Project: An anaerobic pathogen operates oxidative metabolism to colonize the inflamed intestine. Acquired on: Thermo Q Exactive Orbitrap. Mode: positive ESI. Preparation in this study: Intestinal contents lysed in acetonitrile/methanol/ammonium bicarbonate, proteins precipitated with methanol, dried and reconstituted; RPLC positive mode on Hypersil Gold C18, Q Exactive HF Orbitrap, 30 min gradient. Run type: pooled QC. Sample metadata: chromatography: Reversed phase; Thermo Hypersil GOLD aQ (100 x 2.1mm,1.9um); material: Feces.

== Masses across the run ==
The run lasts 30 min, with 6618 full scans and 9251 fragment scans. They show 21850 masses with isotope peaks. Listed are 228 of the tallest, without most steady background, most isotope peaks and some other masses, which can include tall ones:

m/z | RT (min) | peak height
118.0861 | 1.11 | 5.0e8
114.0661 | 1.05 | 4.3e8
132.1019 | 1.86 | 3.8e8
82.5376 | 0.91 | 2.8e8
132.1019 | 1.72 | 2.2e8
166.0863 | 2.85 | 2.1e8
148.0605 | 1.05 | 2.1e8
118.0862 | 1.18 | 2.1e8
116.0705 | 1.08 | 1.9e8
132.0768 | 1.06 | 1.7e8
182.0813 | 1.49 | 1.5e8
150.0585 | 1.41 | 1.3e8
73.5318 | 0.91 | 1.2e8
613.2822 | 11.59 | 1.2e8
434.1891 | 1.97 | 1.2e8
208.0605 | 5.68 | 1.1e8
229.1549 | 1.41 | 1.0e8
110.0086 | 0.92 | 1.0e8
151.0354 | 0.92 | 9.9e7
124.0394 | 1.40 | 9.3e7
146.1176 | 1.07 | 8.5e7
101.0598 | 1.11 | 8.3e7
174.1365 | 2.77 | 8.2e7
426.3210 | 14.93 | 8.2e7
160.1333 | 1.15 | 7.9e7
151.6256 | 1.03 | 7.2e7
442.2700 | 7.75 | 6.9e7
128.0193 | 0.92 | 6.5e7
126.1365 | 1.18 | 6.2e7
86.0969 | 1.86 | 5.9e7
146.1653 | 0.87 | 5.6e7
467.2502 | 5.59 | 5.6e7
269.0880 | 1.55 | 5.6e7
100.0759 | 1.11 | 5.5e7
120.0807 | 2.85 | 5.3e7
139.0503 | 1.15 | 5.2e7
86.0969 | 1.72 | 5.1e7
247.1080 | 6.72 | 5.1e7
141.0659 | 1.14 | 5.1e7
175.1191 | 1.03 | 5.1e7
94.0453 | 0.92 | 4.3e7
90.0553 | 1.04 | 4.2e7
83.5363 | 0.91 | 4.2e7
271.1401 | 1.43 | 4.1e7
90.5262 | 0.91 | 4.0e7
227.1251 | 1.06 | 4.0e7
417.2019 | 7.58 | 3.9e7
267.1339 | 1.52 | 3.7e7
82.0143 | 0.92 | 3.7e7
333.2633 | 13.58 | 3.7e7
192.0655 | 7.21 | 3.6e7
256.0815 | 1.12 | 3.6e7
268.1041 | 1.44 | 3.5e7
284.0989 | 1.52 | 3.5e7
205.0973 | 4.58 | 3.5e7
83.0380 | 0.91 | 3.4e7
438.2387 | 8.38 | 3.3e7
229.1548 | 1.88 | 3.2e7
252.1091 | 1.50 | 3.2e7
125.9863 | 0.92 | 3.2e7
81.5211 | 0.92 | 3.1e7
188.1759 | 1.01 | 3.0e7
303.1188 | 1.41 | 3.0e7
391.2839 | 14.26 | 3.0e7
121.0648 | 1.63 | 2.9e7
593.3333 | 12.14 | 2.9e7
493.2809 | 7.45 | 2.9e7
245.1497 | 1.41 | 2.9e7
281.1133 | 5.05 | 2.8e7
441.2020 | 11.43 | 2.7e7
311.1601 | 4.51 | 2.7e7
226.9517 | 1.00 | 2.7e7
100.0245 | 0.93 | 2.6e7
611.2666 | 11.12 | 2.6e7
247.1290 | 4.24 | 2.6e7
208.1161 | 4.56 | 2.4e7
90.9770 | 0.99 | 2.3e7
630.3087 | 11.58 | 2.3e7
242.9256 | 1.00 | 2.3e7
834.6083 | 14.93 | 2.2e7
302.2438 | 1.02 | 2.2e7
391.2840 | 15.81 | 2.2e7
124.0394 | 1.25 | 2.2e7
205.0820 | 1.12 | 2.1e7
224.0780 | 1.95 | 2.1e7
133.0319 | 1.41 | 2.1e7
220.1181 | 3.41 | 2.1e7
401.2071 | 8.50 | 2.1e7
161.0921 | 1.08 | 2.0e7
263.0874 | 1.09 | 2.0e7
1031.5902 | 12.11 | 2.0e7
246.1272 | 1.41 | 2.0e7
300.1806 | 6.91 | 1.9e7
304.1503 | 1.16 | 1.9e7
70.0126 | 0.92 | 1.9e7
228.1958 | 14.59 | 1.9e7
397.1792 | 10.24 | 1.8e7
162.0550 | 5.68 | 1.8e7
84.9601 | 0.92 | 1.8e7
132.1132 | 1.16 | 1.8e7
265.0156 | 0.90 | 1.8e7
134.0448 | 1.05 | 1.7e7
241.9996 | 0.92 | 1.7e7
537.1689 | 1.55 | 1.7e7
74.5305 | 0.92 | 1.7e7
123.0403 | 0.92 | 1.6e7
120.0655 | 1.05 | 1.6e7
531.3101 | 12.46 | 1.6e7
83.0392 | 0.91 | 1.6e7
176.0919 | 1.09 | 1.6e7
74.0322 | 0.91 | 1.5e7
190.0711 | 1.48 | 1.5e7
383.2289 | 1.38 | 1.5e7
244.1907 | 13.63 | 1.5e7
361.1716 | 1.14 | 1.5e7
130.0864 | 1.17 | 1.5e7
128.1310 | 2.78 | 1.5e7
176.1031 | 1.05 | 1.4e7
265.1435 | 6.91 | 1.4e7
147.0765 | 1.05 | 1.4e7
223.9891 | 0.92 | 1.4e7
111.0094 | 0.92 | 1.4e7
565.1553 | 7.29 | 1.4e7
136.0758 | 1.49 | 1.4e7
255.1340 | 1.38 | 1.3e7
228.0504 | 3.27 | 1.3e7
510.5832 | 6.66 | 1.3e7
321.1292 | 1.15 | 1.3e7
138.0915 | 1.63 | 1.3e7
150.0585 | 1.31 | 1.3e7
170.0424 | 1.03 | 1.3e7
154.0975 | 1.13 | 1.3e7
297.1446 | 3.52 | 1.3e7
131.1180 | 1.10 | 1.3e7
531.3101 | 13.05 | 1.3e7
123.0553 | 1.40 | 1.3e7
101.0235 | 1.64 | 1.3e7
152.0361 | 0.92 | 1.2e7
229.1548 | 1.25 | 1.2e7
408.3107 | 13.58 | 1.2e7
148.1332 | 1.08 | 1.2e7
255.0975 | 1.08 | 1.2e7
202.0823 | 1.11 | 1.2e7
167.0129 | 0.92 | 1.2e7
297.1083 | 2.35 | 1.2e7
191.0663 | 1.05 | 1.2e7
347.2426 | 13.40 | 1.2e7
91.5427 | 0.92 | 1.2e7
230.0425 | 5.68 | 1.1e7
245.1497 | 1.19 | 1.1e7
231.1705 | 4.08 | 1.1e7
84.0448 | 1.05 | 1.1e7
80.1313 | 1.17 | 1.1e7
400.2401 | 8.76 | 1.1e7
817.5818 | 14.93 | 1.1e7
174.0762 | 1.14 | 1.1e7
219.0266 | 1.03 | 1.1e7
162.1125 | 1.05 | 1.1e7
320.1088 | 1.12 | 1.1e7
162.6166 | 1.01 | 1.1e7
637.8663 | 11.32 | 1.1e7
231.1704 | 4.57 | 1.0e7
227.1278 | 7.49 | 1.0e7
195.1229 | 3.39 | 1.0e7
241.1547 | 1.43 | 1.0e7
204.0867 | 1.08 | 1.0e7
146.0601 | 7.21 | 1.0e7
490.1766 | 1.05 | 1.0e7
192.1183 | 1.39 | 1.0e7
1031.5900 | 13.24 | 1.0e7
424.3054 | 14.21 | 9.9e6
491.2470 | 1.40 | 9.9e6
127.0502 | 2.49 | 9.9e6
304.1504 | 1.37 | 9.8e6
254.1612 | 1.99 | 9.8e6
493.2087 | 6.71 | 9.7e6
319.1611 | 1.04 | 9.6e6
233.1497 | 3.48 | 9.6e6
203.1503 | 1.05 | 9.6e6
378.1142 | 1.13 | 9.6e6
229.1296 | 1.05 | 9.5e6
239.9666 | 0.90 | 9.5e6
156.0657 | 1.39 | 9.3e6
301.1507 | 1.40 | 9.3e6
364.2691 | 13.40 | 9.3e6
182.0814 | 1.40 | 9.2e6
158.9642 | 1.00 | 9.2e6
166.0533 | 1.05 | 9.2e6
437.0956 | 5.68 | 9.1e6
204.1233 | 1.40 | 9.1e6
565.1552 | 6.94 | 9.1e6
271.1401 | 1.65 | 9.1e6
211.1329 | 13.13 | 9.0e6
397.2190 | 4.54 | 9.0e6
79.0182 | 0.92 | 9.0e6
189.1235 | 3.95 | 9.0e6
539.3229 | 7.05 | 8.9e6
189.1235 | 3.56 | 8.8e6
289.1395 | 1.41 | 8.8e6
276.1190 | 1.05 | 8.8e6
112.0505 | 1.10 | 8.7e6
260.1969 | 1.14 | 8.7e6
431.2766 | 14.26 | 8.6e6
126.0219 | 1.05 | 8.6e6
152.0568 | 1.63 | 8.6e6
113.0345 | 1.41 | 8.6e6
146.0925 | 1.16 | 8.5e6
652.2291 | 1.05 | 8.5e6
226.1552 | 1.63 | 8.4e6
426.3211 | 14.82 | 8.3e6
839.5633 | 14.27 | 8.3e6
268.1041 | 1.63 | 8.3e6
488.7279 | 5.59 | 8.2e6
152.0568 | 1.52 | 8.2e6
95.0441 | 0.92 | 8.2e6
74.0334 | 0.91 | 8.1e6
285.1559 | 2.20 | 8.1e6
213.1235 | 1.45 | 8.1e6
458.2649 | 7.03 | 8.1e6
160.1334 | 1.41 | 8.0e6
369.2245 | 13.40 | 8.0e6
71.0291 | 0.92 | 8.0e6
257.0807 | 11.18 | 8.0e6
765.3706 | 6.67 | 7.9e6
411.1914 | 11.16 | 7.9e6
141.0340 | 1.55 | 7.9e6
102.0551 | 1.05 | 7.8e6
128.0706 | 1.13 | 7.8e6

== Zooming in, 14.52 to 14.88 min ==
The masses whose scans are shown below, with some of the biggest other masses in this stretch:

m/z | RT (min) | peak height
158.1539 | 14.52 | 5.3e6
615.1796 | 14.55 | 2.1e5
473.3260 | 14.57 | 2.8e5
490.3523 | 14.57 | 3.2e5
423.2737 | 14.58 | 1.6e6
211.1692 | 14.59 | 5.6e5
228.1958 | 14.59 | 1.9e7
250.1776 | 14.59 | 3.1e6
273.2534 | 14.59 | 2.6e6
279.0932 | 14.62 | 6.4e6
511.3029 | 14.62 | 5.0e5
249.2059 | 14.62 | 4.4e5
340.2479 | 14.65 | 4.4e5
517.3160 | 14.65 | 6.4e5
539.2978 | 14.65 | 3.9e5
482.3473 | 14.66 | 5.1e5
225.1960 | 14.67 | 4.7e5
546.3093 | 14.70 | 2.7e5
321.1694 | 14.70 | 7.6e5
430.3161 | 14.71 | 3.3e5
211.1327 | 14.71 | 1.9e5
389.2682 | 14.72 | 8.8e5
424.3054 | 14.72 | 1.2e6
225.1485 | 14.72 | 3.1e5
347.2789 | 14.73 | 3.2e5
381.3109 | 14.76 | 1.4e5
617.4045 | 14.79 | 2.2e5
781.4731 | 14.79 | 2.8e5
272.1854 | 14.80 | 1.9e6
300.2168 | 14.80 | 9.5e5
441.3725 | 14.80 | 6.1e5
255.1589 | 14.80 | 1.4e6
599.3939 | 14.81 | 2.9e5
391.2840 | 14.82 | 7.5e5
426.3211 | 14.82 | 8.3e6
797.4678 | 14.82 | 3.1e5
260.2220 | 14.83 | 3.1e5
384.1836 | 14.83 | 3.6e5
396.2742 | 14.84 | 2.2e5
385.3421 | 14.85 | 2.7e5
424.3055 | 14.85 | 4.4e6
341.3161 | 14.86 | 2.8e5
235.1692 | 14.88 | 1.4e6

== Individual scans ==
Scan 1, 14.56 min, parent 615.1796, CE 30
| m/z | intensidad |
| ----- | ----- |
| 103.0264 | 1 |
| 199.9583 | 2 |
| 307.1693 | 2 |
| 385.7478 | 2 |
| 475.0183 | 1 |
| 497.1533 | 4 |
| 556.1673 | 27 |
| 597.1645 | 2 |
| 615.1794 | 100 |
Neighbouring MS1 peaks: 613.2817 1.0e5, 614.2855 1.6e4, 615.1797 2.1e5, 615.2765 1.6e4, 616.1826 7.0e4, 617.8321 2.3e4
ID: Tentative formulas, best first: C27H32N2NaO13+ 0.22; C33H31N2O8S+ 0.18. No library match.

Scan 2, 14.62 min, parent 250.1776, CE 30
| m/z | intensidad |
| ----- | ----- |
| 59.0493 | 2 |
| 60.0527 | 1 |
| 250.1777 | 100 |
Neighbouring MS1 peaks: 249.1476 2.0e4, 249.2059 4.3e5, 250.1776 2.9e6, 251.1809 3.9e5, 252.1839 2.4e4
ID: Tentatively 13-aminotridec-8-enoic acid, NCCCCC=CCCCCCCC(=O)O or a related isomer (C13H25NO2, [M+Na]+). This ion alone may not settle the call.
Fragment ions: 59.0493 = C3H7O+ | 250.1777 = C13H25NNaO2+ precursor

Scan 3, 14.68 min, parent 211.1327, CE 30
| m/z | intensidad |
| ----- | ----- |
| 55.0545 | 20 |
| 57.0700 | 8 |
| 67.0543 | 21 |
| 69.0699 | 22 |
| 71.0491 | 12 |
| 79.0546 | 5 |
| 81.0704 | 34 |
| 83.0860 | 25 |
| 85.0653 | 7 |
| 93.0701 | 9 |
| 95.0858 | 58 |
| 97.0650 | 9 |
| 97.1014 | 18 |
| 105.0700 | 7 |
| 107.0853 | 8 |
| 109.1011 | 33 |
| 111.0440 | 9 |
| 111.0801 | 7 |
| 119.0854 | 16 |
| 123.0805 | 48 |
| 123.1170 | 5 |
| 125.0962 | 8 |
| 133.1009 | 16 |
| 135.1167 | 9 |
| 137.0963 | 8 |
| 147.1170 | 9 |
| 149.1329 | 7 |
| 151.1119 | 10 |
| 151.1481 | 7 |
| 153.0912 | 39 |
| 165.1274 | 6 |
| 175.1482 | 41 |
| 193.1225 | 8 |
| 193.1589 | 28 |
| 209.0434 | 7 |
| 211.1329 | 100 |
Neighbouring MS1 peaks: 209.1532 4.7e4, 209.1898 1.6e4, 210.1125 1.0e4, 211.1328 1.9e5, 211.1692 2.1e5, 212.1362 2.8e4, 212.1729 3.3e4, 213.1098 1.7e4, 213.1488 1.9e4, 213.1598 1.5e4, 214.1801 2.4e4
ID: Composition C12H19O3+; not identified further.
Fragment ions: 55.0545 = C4H7+ | 57.0700 = C4H9+ | 67.0543 = C5H7+ | 69.0699 = C5H9+ | 71.0491 = C4H7O+ | 79.0546 = C6H7+ | 81.0704 = C6H9+ | 83.0860 = C6H11+ | 85.0653 = C5H9O+ | 93.0701 = C7H9+ | 95.0858 = C7H11+ | 97.0650 = C6H9O+ | 97.1014 = C7H13+ | 105.0700 = C8H9+ | 107.0853 = C8H11+ | 109.1011 = C8H13+ | 111.0440 = C6H7O2+ | 111.0801 = C7H11O+ | 119.0854 = C9H11+ | 123.0805 = C8H11O+ | 123.1170 = C9H15+ | 125.0962 = C8H13O+ | 133.1009 = C10H13+ | 135.1167 = C10H15+ | 137.0963 = C9H13O+ | 147.1170 = C11H15+ | 149.1329 = C11H17+ | 151.1119 = C10H15O+ | 153.0912 = C9H13O2+ | 165.1274 = C11H17O+ | 193.1225 = C12H17O2+ | 211.1329 = C12H19O3+ precursor

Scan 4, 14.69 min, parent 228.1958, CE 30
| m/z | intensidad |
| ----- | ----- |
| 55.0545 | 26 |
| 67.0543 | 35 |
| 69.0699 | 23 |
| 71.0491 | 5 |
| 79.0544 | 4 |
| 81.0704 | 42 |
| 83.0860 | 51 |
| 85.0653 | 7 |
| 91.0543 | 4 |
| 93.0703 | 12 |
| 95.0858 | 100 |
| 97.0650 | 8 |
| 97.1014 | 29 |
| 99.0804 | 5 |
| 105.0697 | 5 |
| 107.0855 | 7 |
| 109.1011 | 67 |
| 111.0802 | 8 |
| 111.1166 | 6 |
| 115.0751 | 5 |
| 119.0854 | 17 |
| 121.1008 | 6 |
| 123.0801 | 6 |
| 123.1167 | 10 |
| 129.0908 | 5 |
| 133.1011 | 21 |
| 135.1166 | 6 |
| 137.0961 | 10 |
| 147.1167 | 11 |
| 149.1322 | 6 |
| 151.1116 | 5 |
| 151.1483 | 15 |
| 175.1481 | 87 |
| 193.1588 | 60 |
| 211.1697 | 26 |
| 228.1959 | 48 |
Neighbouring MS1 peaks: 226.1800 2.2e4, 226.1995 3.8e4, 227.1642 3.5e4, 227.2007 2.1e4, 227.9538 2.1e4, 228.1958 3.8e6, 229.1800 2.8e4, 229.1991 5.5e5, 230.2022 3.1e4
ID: Elutes with scan 2, and the two masses fit one molecule, C13H25NO2, as [M+Na]+ there and [M+H]+ here. So this ion is probably C13H26NO2+.
Fragment ions: 55.0545 = C4H7+ | 67.0543 = C5H7+ | 69.0699 = C5H9+ | 71.0491 = C4H7O+ | 79.0544 = C6H7+ | 81.0704 = C6H9+ | 83.0860 = C6H11+ | 85.0653 = C5H9O+ | 91.0543 = C7H7+ | 93.0703 = C7H9+ | 95.0858 = C7H11+ | 97.0650 = C6H9O+ | 97.1014 = C7H13+ | 99.0804 = C6H11O+ | 105.0697 = C8H9+ | 107.0855 = C8H11+ | 109.1011 = C8H13+ | 111.0802 = C7H11O+ | 111.1166 = C8H15+ | 115.0751 = C6H11O2+ | 119.0854 = C9H11+ | 121.1008 = C9H13+ | 123.0801 = C8H11O+ | 123.1167 = C9H15+ | 129.0908 = C7H13O2+ | 133.1011 = C10H13+ | 135.1166 = C10H15+ | 147.1167 = C11H15+ | 149.1322 = C11H17+ | 151.1116 = C10H15O+ | 151.1483 = C11H19+ | 175.1481 = C13H19+ | 193.1588 = C13H21O+ | 211.1697 = C13H23O2+ | 228.1959 = C13H26NO2+ precursor

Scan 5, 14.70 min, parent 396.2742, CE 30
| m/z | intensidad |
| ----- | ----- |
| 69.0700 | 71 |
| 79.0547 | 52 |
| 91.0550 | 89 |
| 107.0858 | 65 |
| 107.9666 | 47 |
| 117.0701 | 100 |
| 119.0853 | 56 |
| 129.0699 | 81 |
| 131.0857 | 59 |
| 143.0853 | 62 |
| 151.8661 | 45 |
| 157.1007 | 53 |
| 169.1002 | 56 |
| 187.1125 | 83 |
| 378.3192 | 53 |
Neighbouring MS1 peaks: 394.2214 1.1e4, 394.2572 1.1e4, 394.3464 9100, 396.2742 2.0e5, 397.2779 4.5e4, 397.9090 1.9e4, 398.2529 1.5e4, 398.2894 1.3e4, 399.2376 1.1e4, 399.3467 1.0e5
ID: Composition C22H38NO5+; not identified further.
Fragment ions: 69.0700 = C5H9+ | 79.0547 = C6H7+ | 91.0550 = C7H7+ | 107.0858 = C8H11+ | 117.0701 = C9H9+ | 119.0853 = C9H11+ | 129.0699 = C10H9+ | 131.0857 = C10H11+ | 143.0853 = C11H11+ | 157.1007 = C12H13+ | 187.1125 = C13H15O+
Ranked candidates: 7-F4t-NeuroP, CCC=CCC=CCC1C(O)CC(O)C1C=CC(O)CC=CCCC(=O)O as [M+NH4]+, p=0.14 | Prostaglandin E2 Ethanolamide, CCCCCC(O)C=CC1C(O)CC(=O)C1CC=CCCCC(=O)NCCO as [M+H]+, p=0.10 | 17-F4-NeuroP, CCC=CCC(O)C=CC1C(O)CC(O)C1CC=CCC=CCCC(=O)O as [M+NH4]+, p=0.06 | not listed, p=0.70

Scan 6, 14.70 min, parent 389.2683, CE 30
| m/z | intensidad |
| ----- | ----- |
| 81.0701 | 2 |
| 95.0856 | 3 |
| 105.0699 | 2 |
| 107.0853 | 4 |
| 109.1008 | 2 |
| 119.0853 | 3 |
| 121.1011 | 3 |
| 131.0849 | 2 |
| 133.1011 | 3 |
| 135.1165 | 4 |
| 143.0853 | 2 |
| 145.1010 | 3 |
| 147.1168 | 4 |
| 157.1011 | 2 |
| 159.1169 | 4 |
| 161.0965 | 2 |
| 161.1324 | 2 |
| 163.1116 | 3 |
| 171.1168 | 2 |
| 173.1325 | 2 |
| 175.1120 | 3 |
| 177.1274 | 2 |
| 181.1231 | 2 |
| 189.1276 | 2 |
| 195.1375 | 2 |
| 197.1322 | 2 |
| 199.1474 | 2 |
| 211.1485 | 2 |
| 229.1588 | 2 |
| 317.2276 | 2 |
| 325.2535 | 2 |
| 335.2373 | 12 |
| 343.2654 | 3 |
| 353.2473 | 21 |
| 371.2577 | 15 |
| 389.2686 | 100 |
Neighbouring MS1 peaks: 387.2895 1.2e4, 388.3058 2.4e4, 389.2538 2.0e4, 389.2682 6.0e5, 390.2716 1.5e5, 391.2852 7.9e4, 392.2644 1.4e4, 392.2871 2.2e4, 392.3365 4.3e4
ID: Composition C24H37O4+; not identified further. Likely class: Steroids and steroid derivatives.
Fragment ions: 81.0701 = C6H9+ | 95.0856 = C7H11+ | 105.0699 = C8H9+ | 107.0853 = C8H11+ | 109.1008 = C8H13+ | 119.0853 = C9H11+ | 121.1011 = C9H13+ | 131.0849 = C10H11+ | 133.1011 = C10H13+ | 135.1165 = C10H15+ | 143.0853 = C11H11+ | 145.1010 = C11H13+ | 147.1168 = C11H15+ | 157.1011 = C12H13+ | 159.1169 = C12H15+ | 161.0965 = C11H13O+ | 161.1324 = C12H17+ | 163.1116 = C11H15O+ | 171.1168 = C13H15+ | 173.1325 = C13H17+ | 175.1120 = C12H15O+ | 177.1274 = C12H17O+ | 181.1231 = C11H17O2+ | 189.1276 = C13H17O+ | 195.1375 = C12H19O2+ | 197.1322 = C15H17+ | 199.1474 = C15H19+ | 211.1485 = C16H19+ | 229.1588 = C16H21O+ | 317.2276 = C24H29+ | 325.2535 = C23H33O+ | 335.2373 = C24H31O+ | 353.2473 = C24H33O2+ | 371.2577 = C24H35O3+ | 389.2686 = C24H37O4+ precursor

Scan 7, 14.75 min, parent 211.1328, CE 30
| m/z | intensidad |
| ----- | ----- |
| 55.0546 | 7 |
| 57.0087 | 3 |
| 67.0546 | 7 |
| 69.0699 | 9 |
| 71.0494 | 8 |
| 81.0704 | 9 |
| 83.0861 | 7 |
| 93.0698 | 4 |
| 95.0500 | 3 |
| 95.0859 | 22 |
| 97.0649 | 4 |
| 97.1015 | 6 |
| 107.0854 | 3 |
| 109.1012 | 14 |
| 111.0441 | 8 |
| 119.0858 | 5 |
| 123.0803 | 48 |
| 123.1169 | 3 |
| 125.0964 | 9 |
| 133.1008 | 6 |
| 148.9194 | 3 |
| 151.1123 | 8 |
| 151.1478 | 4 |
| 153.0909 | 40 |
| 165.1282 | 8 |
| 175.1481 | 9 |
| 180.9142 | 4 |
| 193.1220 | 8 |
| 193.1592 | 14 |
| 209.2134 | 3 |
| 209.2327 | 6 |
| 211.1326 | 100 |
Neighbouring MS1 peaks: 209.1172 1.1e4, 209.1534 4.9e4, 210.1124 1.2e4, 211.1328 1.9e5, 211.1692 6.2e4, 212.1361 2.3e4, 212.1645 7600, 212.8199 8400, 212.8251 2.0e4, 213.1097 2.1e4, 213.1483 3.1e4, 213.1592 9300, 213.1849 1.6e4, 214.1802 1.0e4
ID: Composition C12H19O3+; not identified further.
Fragment ions: 55.0546 = C4H7+ | 67.0546 = C5H7+ | 69.0699 = C5H9+ | 71.0494 = C4H7O+ | 81.0704 = C6H9+ | 83.0861 = C6H11+ | 93.0698 = C7H9+ | 95.0500 = C6H7O+ | 95.0859 = C7H11+ | 97.0649 = C6H9O+ | 97.1015 = C7H13+ | 107.0854 = C8H11+ | 109.1012 = C8H13+ | 111.0441 = C6H7O2+ | 119.0858 = C9H11+ | 123.0803 = C8H11O+ | 123.1169 = C9H15+ | 125.0964 = C8H13O+ | 133.1008 = C10H13+ | 151.1123 = C10H15O+ | 153.0909 = C9H13O2+ | 165.1282 = C11H17O+ | 193.1220 = C12H17O2+ | 211.1326 = C12H19O3+ precursor

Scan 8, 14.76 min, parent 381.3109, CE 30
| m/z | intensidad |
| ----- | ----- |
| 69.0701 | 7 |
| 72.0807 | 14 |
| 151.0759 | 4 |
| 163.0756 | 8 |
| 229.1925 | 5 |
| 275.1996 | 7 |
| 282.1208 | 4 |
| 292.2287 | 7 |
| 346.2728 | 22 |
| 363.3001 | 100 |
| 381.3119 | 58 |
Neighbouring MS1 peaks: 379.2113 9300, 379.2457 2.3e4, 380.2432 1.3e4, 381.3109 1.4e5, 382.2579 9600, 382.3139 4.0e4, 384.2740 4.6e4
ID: Likely formula C22H40N2O3 ([M+H]+, ion C22H41N2O3+).
Fragment ions: 69.0701 = C5H9+ | 72.0807 = C4H10N+ | 151.0759 = C9H11O2+ | 163.0756 = C10H11O2+ | 363.3001 = C22H39N2O2+ | 381.3119 = C22H41N2O3+ precursor

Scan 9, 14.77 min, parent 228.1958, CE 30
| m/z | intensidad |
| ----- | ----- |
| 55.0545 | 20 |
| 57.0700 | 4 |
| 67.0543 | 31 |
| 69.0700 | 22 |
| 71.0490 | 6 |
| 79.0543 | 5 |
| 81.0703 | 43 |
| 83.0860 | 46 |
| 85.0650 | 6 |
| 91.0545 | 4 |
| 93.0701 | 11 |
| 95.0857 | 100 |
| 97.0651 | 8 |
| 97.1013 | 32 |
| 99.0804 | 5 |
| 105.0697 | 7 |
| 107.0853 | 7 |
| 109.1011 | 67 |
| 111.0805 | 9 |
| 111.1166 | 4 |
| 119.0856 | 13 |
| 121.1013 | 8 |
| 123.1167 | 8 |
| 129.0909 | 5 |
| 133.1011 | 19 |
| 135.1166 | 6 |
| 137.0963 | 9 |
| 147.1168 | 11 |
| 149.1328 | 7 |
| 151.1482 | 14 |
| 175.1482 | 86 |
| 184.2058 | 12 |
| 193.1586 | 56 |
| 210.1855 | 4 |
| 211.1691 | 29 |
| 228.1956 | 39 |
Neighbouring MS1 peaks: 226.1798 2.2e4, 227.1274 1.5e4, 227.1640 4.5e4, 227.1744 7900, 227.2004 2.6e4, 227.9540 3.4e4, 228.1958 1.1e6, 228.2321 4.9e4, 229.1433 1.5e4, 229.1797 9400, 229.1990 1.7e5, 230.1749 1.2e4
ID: Elutes with scan 2, and the two masses fit one molecule, C13H25NO2, as [M+Na]+ there and [M+H]+ here. That would make the ion C13H26NO2+.
Fragment ions: 55.0545 = C4H7+ | 67.0543 = C5H7+ | 69.0700 = C5H9+ | 71.0490 = C4H7O+ | 79.0543 = C6H7+ | 81.0703 = C6H9+ | 83.0860 = C6H11+ | 85.0650 = C5H9O+ | 91.0545 = C7H7+ | 93.0701 = C7H9+ | 95.0857 = C7H11+ | 97.0651 = C6H9O+ | 97.1013 = C7H13+ | 99.0804 = C6H11O+ | 105.0697 = C8H9+ | 107.0853 = C8H11+ | 109.1011 = C8H13+ | 111.0805 = C7H11O+ | 111.1166 = C8H15+ | 119.0856 = C9H11+ | 121.1013 = C9H13+ | 123.1167 = C9H15+ | 129.0909 = C7H13O2+ | 133.1011 = C10H13+ | 135.1166 = C10H15+ | 147.1168 = C11H15+ | 149.1328 = C11H17+ | 151.1482 = C11H19+ | 175.1482 = C13H19+ | 184.2058 = C12H26N+ | 193.1586 = C13H21O+ | 210.1855 = C13H24NO+ | 211.1691 = C13H23O2+ | 228.1956 = C13H26NO2+ precursor

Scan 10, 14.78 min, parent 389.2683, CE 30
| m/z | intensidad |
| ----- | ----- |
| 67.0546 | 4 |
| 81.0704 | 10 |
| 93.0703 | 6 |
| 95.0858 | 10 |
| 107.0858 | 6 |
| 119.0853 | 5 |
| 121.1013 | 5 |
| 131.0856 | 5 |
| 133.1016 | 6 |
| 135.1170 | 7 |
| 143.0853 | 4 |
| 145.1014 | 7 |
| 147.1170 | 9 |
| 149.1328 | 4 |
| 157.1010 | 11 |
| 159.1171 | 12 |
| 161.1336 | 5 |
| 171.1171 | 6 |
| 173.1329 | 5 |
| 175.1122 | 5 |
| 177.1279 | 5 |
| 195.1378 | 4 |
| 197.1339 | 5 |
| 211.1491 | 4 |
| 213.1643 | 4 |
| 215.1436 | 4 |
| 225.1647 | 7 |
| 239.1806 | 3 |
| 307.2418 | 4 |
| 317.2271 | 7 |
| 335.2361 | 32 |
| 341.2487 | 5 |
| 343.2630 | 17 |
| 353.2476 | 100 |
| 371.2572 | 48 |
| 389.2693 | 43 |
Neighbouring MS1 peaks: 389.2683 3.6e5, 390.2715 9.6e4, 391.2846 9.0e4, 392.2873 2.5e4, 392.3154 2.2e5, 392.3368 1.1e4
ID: Composition C24H37O4+; not identified further. Likely class: Steroids and steroid derivatives.
Fragment ions: 81.0704 = C6H9+ | 93.0703 = C7H9+ | 95.0858 = C7H11+ | 107.0858 = C8H11+ | 119.0853 = C9H11+ | 121.1013 = C9H13+ | 131.0856 = C10H11+ | 133.1016 = C10H13+ | 135.1170 = C10H15+ | 145.1014 = C11H13+ | 147.1170 = C11H15+ | 157.1010 = C12H13+ | 159.1171 = C12H15+ | 161.1336 = C12H17+ | 171.1171 = C13H15+ | 173.1329 = C13H17+ | 175.1122 = C12H15O+ | 177.1279 = C12H17O+ | 225.1647 = C17H21+ | 317.2271 = C24H29+ | 335.2361 = C24H31O+ | 341.2487 = C23H33O2+ | 343.2630 = C23H35O2+ | 353.2476 = C24H33O2+ | 371.2572 = C24H35O3+ | 389.2693 = C24H37O4+ precursor

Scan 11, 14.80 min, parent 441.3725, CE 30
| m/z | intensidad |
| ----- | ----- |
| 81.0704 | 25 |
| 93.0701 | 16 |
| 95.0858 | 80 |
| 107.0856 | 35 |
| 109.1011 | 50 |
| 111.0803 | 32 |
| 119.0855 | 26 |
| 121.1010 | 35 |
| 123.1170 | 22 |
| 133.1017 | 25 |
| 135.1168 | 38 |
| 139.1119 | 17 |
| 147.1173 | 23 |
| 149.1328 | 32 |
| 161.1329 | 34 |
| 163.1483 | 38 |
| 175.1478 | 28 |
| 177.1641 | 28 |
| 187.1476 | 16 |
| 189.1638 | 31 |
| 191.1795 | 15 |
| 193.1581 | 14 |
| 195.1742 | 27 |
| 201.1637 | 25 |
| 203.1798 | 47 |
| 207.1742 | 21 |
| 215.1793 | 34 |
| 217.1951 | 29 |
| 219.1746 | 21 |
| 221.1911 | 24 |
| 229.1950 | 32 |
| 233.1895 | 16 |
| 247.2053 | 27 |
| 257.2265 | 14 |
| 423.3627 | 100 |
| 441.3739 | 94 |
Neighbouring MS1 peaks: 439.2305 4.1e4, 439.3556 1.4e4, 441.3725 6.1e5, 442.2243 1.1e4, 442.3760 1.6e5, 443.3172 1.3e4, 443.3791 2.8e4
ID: Composition C30H49O2+; not identified further.
Fragment ions: 81.0704 = C6H9+ | 93.0701 = C7H9+ | 95.0858 = C7H11+ | 107.0856 = C8H11+ | 109.1011 = C8H13+ | 111.0803 = C7H11O+ | 119.0855 = C9H11+ | 121.1010 = C9H13+ | 123.1170 = C9H15+ | 133.1017 = C10H13+ | 135.1168 = C10H15+ | 139.1119 = C9H15O+ | 147.1173 = C11H15+ | 149.1328 = C11H17+ | 161.1329 = C12H17+ | 163.1483 = C12H19+ | 175.1478 = C13H19+ | 177.1641 = C13H21+ | 187.1476 = C14H19+ | 189.1638 = C14H21+ | 191.1795 = C14H23+ | 193.1581 = C13H21O+ | 195.1742 = C13H23O+ | 201.1637 = C15H21+ | 203.1798 = C15H23+ | 207.1742 = C14H23O+ | 215.1793 = C16H23+ | 217.1951 = C16H25+ | 219.1746 = C15H23O+ | 221.1911 = C15H25O+ | 229.1950 = C17H25+ | 233.1895 = C16H25O+ | 247.2053 = C17H27O+ | 257.2265 = C19H29+ | 423.3627 = C30H47O+ | 441.3739 = C30H49O2+ precursor

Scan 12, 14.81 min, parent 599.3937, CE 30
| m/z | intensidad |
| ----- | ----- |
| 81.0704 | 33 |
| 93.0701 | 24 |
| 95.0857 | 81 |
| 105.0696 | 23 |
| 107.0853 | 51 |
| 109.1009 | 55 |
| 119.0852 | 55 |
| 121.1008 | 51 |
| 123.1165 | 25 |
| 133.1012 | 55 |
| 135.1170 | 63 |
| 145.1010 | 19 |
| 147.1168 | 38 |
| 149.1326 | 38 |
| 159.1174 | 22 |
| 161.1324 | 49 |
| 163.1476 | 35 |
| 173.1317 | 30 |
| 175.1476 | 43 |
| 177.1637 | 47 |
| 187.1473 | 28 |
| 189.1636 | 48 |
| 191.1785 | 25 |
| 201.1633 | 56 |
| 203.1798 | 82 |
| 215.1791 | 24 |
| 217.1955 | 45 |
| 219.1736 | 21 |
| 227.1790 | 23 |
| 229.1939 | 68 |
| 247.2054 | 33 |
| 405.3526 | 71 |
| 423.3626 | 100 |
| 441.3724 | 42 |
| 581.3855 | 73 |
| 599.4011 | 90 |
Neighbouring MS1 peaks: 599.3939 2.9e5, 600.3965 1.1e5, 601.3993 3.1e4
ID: [M+H]+ of C36H54O7; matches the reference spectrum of CC(=O)OCC1(C)C(OC(C)=O)CCC2(C)CC3CCC4C(=CC(=O)C5C(C)(C)C(OC(C)=O)CCC45C)CC3(C)CC21. The isomer CC(=O)OCC1(C)C(OC(C)=O)CCC2(C)CC3CCC4=C(CC(=O)C5C4(C)CCC(OC(C)=O)C5(C)C)CC3(C)CC21 fits about as well.
Fragment ions: 81.0704 = C6H9+ | 93.0701 = C7H9+ | 95.0857 = C7H11+ | 105.0696 = C8H9+ | 107.0853 = C8H11+ | 109.1009 = C8H13+ | 119.0852 = C9H11+ | 121.1008 = C9H13+ | 123.1165 = C9H15+ | 133.1012 = C10H13+ | 135.1170 = C10H15+ | 145.1010 = C11H13+ | 147.1168 = C11H15+ | 149.1326 = C11H17+ | 159.1174 = C12H15+ | 161.1324 = C12H17+ | 163.1476 = C12H19+ | 173.1317 = C13H17+ | 175.1476 = C13H19+ | 177.1637 = C13H21+ | 187.1473 = C14H19+ | 189.1636 = C14H21+ | 201.1633 = C15H21+ | 203.1798 = C15H23+ | 215.1791 = C16H23+ | 217.1955 = C16H25+ | 219.1736 = C15H23O+ | 227.1790 = C17H23+ | 247.2054 = C17H27O+ | 405.3526 = C30H45+ | 423.3626 = C30H47O+ | 581.3855 = C36H53O6+ | 599.4011 = C36H55O7+ precursor

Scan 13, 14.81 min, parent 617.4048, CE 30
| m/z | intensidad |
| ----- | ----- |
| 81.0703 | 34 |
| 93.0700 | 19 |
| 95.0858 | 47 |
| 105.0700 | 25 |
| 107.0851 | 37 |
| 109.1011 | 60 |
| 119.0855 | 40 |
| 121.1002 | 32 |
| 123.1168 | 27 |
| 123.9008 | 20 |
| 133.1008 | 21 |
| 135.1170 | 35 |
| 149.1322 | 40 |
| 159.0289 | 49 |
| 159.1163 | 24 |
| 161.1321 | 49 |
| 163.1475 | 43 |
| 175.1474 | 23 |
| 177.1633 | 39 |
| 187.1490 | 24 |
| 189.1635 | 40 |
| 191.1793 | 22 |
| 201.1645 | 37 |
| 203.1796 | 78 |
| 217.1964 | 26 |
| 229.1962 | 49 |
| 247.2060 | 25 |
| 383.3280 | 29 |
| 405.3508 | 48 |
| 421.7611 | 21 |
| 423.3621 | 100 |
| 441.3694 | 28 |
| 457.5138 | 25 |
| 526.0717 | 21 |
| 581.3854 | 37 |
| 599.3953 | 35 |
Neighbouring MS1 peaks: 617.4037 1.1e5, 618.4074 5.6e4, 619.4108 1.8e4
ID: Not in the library, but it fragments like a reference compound (CC(=O)OCC1(C)C(OC(C)=O)CCC2(C)CC3CCC4C(=CC(=O)C5C(C)(C)C(OC(C)=O)CCC45C)CC3(C)CC21) offset by +18.0106 = +H2O. That gives C36H57O8+. The link is tentative.
Fragment ions: 81.0703 = C6H9+ | 93.0700 = C7H9+ | 95.0858 = C7H11+ | 105.0700 = C8H9+ | 107.0851 = C8H11+ | 109.1011 = C8H13+ | 119.0855 = C9H11+ | 123.1168 = C9H15+ | 133.1008 = C10H13+ | 135.1170 = C10H15+ | 149.1322 = C11H17+ | 159.0289 = C6H7O5+ | 159.1163 = C12H15+ | 161.1321 = C12H17+ | 163.1475 = C12H19+ | 175.1474 = C13H19+ | 177.1633 = C13H21+ | 187.1490 = C14H19+ | 189.1635 = C14H21+ | 191.1793 = C14H23+ | 201.1645 = C15H21+ | 203.1796 = C15H23+ | 229.1962 = C17H25+ | 247.2060 = C17H27O+ | 405.3508 = C30H45+ | 423.3621 = C30H47O+ | 581.3854 = C36H53O6+ | 599.3953 = C36H55O7+

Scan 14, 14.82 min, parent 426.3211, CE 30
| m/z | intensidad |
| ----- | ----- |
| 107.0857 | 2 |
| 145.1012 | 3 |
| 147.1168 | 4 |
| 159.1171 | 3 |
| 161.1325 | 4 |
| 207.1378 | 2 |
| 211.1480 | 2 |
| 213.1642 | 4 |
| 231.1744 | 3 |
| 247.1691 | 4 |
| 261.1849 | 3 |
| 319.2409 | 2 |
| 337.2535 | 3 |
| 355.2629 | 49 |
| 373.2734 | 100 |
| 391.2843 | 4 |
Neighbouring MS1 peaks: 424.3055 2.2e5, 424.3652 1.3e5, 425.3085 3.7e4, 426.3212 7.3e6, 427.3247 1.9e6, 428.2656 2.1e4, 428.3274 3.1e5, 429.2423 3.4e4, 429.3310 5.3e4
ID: C24H40O5, seen as [M+NH4]+. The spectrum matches cholic acid, C(CC(C)C1CCC2C3C(O)CC4CC(O)CCC4(C)C3CC(O)C12C)C(=O)O (MSI level 2).
Fragment ions: 107.0857 = C8H11+ | 145.1012 = C11H13+ | 147.1168 = C11H15+ | 159.1171 = C12H15+ | 161.1325 = C12H17+ | 211.1480 = C16H19+ | 213.1642 = C16H21+ | 337.2535 = C24H33O+ | 355.2629 = C24H35O2+ | 373.2734 = C24H37O3+ | 391.2843 = C24H39O4+

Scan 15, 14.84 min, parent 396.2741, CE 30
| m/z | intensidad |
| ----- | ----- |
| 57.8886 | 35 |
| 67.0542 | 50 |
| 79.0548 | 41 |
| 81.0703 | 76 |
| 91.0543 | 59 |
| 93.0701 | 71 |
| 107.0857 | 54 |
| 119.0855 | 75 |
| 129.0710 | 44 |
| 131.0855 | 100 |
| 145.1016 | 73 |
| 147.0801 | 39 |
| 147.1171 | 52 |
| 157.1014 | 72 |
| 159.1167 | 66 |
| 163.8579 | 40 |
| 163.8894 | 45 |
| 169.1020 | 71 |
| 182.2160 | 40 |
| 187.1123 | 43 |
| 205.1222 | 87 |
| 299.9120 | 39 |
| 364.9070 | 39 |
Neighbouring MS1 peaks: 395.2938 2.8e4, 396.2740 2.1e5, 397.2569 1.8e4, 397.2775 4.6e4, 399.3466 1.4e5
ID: Tentative composition C22H38NO5+.
Fragment ions: 67.0542 = C5H7+ | 79.0548 = C6H7+ | 81.0703 = C6H9+ | 91.0543 = C7H7+ | 93.0701 = C7H9+ | 107.0857 = C8H11+ | 119.0855 = C9H11+ | 131.0855 = C10H11+ | 145.1016 = C11H13+ | 147.0801 = C10H11O+ | 147.1171 = C11H15+ | 157.1014 = C12H13+ | 159.1167 = C12H15+ | 169.1020 = C13H13+ | 187.1123 = C13H15O+ | 205.1222 = C13H17O2+

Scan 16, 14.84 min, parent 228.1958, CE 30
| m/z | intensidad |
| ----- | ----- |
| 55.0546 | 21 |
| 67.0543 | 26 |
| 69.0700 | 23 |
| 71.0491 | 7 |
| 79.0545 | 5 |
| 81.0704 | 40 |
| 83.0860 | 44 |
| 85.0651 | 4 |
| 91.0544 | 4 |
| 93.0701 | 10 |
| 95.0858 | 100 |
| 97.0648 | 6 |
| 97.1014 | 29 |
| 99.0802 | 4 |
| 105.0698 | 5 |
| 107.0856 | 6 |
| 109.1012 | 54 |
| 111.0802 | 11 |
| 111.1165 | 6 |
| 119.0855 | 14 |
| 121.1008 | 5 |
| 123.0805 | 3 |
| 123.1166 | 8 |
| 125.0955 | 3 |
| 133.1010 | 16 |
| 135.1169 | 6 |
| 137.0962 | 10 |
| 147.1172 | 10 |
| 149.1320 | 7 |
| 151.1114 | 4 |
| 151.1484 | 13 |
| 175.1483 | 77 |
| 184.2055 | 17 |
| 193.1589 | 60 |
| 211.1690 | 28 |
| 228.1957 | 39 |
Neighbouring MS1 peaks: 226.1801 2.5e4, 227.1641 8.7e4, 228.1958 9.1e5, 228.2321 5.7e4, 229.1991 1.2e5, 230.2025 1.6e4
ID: This mass peaks at the same time as that of scan 2, and together they fit one molecule, C13H25NO2, as [M+Na]+ there and [M+H]+ here. The ion is then C13H26NO2+.
Fragment ions: 55.0546 = C4H7+ | 67.0543 = C5H7+ | 69.0700 = C5H9+ | 71.0491 = C4H7O+ | 79.0545 = C6H7+ | 81.0704 = C6H9+ | 83.0860 = C6H11+ | 85.0651 = C5H9O+ | 93.0701 = C7H9+ | 95.0858 = C7H11+ | 97.0648 = C6H9O+ | 97.1014 = C7H13+ | 105.0698 = C8H9+ | 107.0856 = C8H11+ | 109.1012 = C8H13+ | 111.0802 = C7H11O+ | 111.1165 = C8H15+ | 119.0855 = C9H11+ | 121.1008 = C9H13+ | 123.1166 = C9H15+ | 133.1010 = C10H13+ | 135.1169 = C10H15+ | 147.1172 = C11H15+ | 149.1320 = C11H17+ | 151.1114 = C10H15O+ | 151.1484 = C11H19+ | 175.1483 = C13H19+ | 184.2055 = C12H26N+ | 193.1589 = C13H21O+ | 211.1690 = C13H23O2+ | 228.1957 = C13H26NO2+ precursor

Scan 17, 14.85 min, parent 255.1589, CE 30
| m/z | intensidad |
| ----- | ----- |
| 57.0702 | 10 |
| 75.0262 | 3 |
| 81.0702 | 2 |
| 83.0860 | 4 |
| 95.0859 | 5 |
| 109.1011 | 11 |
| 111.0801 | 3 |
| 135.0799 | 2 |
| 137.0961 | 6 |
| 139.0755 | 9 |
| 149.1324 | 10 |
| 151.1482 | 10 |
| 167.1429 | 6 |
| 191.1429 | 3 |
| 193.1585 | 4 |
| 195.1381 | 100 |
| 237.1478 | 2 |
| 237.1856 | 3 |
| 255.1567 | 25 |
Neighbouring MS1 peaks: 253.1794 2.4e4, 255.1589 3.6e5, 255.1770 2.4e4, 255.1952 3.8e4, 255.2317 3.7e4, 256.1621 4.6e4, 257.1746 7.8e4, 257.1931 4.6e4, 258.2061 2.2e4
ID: Composition C14H23O4+; not identified further.
Fragment ions: 57.0702 = C4H9+ | 95.0859 = C7H11+ | 109.1011 = C8H13+ | 137.0961 = C9H13O+ | 139.0755 = C8H11O2+ | 149.1324 = C11H17+ | 151.1482 = C11H19+ | 167.1429 = C11H19O+ | 193.1585 = C13H21O+ | 195.1381 = C12H19O2+ | 255.1567 = C14H23O4+ precursor

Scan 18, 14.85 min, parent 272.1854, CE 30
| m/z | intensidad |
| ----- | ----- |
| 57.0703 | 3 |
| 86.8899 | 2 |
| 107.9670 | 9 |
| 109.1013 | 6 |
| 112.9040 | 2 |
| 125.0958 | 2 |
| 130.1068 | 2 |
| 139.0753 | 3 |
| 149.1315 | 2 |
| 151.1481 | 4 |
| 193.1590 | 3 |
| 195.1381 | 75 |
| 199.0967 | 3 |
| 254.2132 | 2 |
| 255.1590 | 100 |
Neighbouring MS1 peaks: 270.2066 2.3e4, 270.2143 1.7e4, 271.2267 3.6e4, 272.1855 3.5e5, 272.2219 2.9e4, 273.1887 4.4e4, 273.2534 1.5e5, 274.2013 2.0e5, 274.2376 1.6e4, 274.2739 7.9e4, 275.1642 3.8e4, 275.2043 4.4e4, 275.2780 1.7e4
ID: Composition C14H26NO4+; not identified further.
Fragment ions: 109.1013 = C8H13+ | 151.1481 = C11H19+ | 195.1381 = C12H19O2+ | 255.1590 = C14H23O4+

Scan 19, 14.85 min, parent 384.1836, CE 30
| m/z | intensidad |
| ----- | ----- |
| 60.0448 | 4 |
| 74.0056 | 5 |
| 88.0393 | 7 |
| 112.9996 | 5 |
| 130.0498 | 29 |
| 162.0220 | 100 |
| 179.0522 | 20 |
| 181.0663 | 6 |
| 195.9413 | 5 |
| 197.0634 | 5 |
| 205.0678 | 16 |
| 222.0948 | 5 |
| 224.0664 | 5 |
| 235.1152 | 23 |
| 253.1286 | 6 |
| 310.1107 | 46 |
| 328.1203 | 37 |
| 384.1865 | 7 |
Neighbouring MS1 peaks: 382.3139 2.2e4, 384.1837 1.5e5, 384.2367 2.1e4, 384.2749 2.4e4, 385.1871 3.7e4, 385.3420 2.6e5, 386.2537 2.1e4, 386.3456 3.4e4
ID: Likely formula C19H29NO5S ([M+H]+, ion C19H30NO5S+).
Fragment ions: 60.0448 = C2H6NO+ | 74.0056 = C2H4NS+ | 88.0393 = C3H6NO2+ | 130.0498 = C5H8NO3+ | 162.0220 = C5H8NO3S+ | 179.0522 = C10H11OS+ | 197.0634 = C10H13O2S+ | 205.0678 = C12H13OS+ | 222.0948 = C12H16NOS+ | 235.1152 = C14H19OS+ | 310.1107 = C15H20NO4S+ | 384.1865 = C19H30NO5S+ precursor

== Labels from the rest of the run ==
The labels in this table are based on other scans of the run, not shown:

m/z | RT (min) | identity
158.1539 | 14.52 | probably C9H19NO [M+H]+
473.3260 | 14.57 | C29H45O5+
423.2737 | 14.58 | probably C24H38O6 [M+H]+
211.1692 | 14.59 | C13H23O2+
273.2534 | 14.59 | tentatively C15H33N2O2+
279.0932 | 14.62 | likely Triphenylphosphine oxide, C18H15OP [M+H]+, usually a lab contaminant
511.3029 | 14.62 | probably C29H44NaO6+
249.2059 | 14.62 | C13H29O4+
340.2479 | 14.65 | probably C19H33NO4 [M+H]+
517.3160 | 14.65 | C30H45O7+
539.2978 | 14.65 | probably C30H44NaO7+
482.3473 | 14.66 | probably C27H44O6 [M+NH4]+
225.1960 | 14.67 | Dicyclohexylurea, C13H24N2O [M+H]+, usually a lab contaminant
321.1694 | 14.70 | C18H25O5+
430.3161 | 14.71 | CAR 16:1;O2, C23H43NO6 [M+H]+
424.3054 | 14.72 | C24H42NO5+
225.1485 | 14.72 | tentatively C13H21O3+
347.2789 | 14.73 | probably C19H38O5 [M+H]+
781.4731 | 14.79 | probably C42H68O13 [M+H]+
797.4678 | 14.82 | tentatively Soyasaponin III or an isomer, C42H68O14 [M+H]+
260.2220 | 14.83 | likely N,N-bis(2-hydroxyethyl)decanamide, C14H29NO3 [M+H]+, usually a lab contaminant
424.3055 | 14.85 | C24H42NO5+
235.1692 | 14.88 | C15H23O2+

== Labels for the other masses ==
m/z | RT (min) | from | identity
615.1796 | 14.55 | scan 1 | unassigned
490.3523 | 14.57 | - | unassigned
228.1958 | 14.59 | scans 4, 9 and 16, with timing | probably [M+H]+ of the molecule that gives 250.1776 (tentatively 13-aminotridec-8-enoic acid or an isomer)
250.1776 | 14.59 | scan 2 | tentatively 13-aminotridec-8-enoic acid or an isomer, C13H25NO2 [M+Na]+
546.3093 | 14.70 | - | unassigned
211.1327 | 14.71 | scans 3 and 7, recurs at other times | C12H19O3+ (perhaps background, or a peak's tail)
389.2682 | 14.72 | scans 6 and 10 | C24H37O4+
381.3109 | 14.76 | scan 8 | probably C22H40N2O3 [M+H]+
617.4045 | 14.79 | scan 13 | C36H57O8+
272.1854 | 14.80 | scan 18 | C14H26NO4+
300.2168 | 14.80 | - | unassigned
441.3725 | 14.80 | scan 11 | C30H49O2+
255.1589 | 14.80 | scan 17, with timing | C14H23O4+, probably an in-source fragment of the molecule that gives 272.1854 (C14H26NO4+)
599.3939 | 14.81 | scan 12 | putatively CC(=O)OCC1(C)C(OC(C)=O)CCC2(C)CC3CCC4C(=CC(=O)C5C(C)(C)C(OC(C)=O)CCC45C)CC3(C)CC21 or an isomer, C36H54O7 [M+H]+
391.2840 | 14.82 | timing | probably [M+H-H2O]+ of the molecule that gives 426.3211 (putatively cholic acid)
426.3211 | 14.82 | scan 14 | putatively cholic acid, C24H40O5 [M+NH4]+
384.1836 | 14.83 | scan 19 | probably C19H29NO5S [M+H]+
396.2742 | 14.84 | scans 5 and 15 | C22H38NO5+
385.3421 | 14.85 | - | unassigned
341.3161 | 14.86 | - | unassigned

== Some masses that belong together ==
- At 14.59 min, 2 masses probably come from one molecule, tentatively 13-aminotridec-8-enoic acid or an isomer (C13H25NO2): 250.1776 [M+Na]+ and 228.1958 [M+H]+.
- At 14.82 min, 2 masses probably come from one molecule, putatively cholic acid (C24H40O5): 426.3211 [M+NH4]+ and 391.2840 [M+H-H2O]+.